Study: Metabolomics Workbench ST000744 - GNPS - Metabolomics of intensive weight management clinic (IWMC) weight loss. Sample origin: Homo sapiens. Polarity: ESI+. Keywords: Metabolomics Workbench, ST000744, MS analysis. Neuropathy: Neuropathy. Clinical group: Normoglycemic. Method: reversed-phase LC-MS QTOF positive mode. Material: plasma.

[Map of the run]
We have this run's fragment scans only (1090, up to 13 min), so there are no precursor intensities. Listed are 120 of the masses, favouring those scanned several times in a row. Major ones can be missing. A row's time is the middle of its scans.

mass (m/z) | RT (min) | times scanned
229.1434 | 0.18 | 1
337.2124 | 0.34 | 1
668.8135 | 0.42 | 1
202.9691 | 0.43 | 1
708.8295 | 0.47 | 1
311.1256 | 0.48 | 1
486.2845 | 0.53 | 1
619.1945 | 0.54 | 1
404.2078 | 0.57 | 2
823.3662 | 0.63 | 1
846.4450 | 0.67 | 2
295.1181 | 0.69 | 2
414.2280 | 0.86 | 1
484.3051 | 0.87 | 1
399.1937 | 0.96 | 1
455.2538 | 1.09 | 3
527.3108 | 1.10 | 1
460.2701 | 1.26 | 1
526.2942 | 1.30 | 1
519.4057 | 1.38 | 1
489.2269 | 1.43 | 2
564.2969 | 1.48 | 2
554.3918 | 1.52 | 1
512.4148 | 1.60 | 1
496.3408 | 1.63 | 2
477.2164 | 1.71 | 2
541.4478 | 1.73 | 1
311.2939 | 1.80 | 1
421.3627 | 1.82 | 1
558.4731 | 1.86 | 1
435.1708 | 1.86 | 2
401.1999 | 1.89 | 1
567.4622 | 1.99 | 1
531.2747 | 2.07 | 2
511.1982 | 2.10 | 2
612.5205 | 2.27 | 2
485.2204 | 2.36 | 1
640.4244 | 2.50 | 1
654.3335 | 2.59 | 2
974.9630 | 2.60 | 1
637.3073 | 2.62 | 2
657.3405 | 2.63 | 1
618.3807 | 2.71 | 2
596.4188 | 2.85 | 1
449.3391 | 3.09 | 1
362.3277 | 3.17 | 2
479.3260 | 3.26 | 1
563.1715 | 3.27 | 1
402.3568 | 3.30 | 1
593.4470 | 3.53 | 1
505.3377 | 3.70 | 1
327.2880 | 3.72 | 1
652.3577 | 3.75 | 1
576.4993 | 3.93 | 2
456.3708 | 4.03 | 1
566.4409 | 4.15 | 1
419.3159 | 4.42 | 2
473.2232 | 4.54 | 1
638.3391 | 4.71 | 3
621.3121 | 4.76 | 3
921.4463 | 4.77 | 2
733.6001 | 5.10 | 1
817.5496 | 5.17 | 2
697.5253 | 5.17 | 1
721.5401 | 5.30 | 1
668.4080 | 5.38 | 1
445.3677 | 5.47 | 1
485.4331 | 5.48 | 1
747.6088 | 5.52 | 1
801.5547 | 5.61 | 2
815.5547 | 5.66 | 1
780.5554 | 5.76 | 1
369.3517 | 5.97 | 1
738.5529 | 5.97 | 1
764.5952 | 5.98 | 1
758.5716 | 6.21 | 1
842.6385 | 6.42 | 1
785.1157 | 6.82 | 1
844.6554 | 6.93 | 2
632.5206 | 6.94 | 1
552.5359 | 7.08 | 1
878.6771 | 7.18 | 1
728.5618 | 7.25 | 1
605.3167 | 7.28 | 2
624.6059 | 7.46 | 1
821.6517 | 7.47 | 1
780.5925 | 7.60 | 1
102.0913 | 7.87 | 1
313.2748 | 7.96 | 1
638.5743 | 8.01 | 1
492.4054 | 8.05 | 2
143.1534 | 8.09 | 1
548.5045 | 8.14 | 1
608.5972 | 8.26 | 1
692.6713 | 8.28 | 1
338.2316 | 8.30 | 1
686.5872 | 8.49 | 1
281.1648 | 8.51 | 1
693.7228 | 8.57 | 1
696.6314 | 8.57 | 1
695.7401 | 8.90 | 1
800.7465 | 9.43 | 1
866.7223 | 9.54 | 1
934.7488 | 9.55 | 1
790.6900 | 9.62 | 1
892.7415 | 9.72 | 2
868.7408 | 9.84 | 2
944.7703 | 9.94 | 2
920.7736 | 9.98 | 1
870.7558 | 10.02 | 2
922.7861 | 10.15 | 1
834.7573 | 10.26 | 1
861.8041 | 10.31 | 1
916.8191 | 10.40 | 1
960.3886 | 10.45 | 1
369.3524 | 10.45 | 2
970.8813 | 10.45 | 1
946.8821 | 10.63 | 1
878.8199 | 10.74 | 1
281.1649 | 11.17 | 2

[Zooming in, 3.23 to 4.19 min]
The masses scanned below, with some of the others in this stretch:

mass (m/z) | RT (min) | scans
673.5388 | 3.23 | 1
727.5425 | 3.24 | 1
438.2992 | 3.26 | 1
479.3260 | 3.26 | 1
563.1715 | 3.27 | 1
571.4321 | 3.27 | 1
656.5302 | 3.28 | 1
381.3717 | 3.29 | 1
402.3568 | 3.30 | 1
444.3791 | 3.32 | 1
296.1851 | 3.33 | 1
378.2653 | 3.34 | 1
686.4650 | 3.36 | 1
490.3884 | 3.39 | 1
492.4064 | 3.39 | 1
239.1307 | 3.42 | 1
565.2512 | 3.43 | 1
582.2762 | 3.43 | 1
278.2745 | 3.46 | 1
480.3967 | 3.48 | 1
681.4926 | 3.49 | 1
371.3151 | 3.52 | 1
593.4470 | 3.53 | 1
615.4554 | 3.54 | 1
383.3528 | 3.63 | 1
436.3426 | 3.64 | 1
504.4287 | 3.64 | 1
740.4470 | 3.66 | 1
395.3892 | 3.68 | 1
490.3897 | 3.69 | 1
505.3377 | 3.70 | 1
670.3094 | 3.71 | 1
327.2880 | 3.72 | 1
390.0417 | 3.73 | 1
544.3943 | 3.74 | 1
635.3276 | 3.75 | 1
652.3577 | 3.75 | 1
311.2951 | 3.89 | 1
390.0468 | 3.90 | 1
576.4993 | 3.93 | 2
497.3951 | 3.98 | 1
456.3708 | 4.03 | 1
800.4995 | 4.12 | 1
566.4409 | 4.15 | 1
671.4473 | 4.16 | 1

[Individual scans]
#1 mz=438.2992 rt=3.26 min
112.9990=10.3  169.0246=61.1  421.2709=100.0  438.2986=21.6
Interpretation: Mass differences fit NH3 to 421.2709. Ranked ion formulas (unconfirmed): C21H45NO6P+ 0.60. Assuming C21H45NO6P+: assigned ions: 421.2709 C21H42O6P+, 169.0246 C4H10O5P+, 112.9990 CH6O4P+. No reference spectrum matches.

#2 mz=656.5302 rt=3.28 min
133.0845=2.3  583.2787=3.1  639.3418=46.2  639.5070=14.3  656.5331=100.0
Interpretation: Best ion formula, uncertain: C34H74NO10+.

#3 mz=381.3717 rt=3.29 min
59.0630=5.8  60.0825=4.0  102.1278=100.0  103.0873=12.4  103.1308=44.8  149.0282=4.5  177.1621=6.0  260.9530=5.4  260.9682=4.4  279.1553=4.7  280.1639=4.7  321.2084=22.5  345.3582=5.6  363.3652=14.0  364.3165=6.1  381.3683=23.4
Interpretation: Small ions: 103.0873 C4H11N2O+, 102.1278 C6H16N+. No confident formula. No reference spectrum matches.

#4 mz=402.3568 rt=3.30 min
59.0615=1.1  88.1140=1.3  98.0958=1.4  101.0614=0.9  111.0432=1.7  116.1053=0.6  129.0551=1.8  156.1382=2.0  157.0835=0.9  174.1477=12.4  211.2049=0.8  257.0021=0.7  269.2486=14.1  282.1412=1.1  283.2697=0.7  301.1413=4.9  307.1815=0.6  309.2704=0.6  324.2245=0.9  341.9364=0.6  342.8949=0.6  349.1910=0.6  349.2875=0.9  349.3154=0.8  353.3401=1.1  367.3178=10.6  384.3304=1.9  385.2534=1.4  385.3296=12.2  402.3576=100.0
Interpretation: Mass differences fit NH3 to 385.3296, H2O + NH3 to 367.3178. Ranked ion formulas (unconfirmed): C23H48NO4+ 0.76. Assuming C23H48NO4+: peaks explained: 385.3296 C23H45O4+, 367.3178 C23H43O3+, 269.2486 C17H33O2+, 211.2049 C14H27O+, 174.1477 C9H20NO2+, 156.1382 C9H18NO+, 129.0551 C6H9O3+, 111.0432 C6H7O2+. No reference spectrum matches.

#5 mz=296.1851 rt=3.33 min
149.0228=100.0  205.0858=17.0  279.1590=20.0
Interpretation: Likely Dibutyl phthalate, CCCCOC(=O)c1ccccc1C(=O)OCCCC or a close isomer (C16H22O4, [M+NH4]+). (p = 0.90).
Candidates for C16H22O4 [M+NH4]+, with the chance of each: 45% Dibutyl phthalate, CCCCOC(=O)c1ccccc1C(=O)OCCCC; 3% Diisobutyl phthalate, CC(C)COC(=O)c1ccccc1C(=O)OCC(C)C; 52% other
Fragment ions: m/z 149.0228 C8H5O3+; m/z 279.1590 C16H23O4+ loss of NH3

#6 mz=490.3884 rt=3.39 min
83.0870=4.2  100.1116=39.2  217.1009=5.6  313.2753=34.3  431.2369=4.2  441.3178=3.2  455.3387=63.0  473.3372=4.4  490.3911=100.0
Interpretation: Likely formula C30H51NO4 ([M+H]+, ion C30H52NO4+). (p = 0.72).
Fragment ions: m/z 100.1116 C6H14N+; m/z 217.1009 C17H13+; m/z 313.2753 C22H35N+•; m/z 490.3911 C30H52NO4+ (precursor)

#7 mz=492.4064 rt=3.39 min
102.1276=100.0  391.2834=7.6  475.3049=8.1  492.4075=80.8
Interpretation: Small ions: 102.1276 C6H16N+. Ranked ion formulas (unconfirmed): C30H54NO4+ 0.38. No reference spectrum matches.

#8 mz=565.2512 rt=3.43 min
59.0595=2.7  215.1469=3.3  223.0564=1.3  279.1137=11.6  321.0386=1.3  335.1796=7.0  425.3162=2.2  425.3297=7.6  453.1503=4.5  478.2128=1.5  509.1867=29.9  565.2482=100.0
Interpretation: Mass differences fit C4H8 to 509.1867. Small ions: 59.0595 C2H7N2+. No confident formula. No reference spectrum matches.

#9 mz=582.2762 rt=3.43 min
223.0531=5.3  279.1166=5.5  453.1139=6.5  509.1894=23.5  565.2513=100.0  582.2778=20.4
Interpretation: Ranked ion formulas (unconfirmed): C32H38F2N3O5+ 0.13. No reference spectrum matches.

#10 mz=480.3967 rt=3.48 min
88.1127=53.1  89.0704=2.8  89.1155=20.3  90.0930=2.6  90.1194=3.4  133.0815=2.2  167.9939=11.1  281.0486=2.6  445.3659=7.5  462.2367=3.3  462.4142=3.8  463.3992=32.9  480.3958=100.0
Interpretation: Small ions: 89.0704 C3H9N2O+, 88.1127 C5H14N+. No confident formula. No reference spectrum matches.

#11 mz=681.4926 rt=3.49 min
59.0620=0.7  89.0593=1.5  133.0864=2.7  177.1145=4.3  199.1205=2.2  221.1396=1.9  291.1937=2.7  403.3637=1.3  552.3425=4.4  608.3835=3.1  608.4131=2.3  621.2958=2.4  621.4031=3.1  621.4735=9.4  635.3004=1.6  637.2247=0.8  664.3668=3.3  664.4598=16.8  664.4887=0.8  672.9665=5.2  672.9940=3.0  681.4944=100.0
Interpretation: Small ions: 133.0864 C6H13O3+, 89.0593 C4H9O2+. Commonly read as 133.0864 (polyethylene glycol unit), though other structures fit. No confident formula. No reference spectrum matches.

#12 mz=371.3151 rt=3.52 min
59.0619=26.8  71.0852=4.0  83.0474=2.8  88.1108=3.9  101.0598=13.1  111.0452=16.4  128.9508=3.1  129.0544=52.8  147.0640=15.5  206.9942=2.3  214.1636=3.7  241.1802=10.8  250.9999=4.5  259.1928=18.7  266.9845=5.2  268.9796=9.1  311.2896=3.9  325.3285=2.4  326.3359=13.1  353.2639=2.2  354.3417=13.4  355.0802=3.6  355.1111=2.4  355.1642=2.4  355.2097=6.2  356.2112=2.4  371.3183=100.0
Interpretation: Small ions: 101.0598 C5H9O2+, 71.0852 C5H11+. No confident formula. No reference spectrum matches.

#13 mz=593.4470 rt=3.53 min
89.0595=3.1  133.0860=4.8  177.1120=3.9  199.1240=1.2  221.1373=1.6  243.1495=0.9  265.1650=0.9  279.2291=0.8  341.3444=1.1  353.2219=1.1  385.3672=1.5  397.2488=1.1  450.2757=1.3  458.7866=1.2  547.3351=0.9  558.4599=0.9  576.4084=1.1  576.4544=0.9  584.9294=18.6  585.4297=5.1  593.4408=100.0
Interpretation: Small ions: 133.0860 C6H13O3+, 89.0595 C4H9O2+. Commonly read as 133.0860 (polyethylene glycol unit), 89.0595 (polyethylene glycol unit), though other structures fit. No confident formula. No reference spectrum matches.

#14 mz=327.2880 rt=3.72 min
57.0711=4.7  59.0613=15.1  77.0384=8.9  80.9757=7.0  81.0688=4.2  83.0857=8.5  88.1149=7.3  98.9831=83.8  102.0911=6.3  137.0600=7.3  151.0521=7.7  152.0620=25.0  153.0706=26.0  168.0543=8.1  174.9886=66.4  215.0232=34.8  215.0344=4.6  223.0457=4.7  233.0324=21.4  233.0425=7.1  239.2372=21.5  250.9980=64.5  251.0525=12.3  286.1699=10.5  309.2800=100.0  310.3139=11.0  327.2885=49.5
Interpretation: Small ions: 83.0857 C6H11+, 77.0384 C6H5+, 59.0613 C2H7N2+. No confident formula. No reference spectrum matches.

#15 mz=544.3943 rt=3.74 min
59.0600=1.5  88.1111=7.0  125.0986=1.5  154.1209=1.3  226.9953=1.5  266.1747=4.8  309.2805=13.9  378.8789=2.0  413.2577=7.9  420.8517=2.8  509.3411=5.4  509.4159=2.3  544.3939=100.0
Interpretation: Small ions: 88.1111 C5H14N+, 59.0600 C2H7N2+. No confident formula. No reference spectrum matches.

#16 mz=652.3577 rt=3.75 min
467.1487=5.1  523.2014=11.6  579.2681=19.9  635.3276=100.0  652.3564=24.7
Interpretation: Best ion formula, uncertain: C34H56NO7P2+. (p = 0.57).
Fragment ions: m/z 523.2014 C26H37O7P2+ loss of C8H19N; m/z 635.3276 C34H53O7P2+ loss of NH3; m/z 652.3564 C34H56NO7P2+ (precursor)

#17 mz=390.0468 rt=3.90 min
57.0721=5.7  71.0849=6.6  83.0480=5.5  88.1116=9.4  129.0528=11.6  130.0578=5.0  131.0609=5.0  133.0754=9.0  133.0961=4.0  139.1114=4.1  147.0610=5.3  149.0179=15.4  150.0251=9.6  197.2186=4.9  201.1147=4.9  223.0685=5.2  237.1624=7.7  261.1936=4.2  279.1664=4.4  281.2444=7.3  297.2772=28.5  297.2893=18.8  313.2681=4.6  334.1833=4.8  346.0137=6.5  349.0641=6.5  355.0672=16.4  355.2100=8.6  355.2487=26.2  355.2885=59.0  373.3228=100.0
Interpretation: Small ions: 133.0754 C8H9N2+, 88.1116 C5H14N+, 71.0849 C5H11+. No confident formula. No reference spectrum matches.

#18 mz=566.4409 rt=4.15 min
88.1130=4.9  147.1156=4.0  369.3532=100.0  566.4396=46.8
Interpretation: [M+NH4]+ of C33H56O6; a weak lead is cholesteryl galactoside, CC(C)CCCC(C)C1CCC2C3CC=C4CC(OC5OC(CO)C(O)C(O)C5O)CCC4(C)C3CCC12C or something close to it. (p = 0.64).
Fragment ions: m/z 147.1156 C11H15+; m/z 369.3532 C27H45+ loss of C6H15NO6; m/z 566.4396 C33H60NO6+ (precursor)

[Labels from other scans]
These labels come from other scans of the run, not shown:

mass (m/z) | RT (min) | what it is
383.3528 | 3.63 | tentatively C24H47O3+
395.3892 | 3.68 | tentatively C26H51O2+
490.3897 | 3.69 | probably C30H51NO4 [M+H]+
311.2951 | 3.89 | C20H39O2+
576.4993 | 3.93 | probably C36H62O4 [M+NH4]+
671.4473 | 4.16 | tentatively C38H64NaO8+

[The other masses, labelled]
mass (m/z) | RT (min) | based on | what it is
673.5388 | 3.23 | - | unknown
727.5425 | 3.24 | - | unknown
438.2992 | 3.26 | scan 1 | unknown
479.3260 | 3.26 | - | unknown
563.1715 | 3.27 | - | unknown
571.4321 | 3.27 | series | probably an ethoxylated polymer, in a series 44.026 Da apart in neutral mass
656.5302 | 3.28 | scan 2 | tentatively C34H74NO10+
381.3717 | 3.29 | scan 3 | unknown
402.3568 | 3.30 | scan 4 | unknown
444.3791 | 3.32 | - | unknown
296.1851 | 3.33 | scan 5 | likely Dibutyl phthalate or an isomer, C16H22O4 [M+NH4]+, usually a lab contaminant
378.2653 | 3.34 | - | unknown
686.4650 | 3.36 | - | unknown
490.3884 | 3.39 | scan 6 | probably C30H51NO4 [M+H]+
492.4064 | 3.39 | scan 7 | unknown
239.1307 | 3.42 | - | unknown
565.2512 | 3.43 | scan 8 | unknown
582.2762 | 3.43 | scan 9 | unknown
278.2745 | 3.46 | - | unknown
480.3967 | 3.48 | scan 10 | unknown
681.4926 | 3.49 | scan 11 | unknown
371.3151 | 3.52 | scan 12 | unknown
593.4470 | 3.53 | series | probably an ethoxylated polymer, in a series 44.026 Da apart in neutral mass
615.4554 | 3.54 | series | probably an ethoxylated polymer, in a series 44.026 Da apart in neutral mass
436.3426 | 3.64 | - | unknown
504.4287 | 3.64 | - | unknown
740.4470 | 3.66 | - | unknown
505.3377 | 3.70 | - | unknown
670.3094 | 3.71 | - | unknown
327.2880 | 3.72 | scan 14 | unknown
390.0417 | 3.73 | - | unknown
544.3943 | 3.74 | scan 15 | unknown
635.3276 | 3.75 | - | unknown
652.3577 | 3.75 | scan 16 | tentatively C34H56NO7P2+
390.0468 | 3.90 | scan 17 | unknown
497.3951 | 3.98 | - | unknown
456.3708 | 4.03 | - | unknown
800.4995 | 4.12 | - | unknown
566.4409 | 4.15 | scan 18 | tentatively cholesteryl galactoside or an isomer, C33H56O6 [M+NH4]+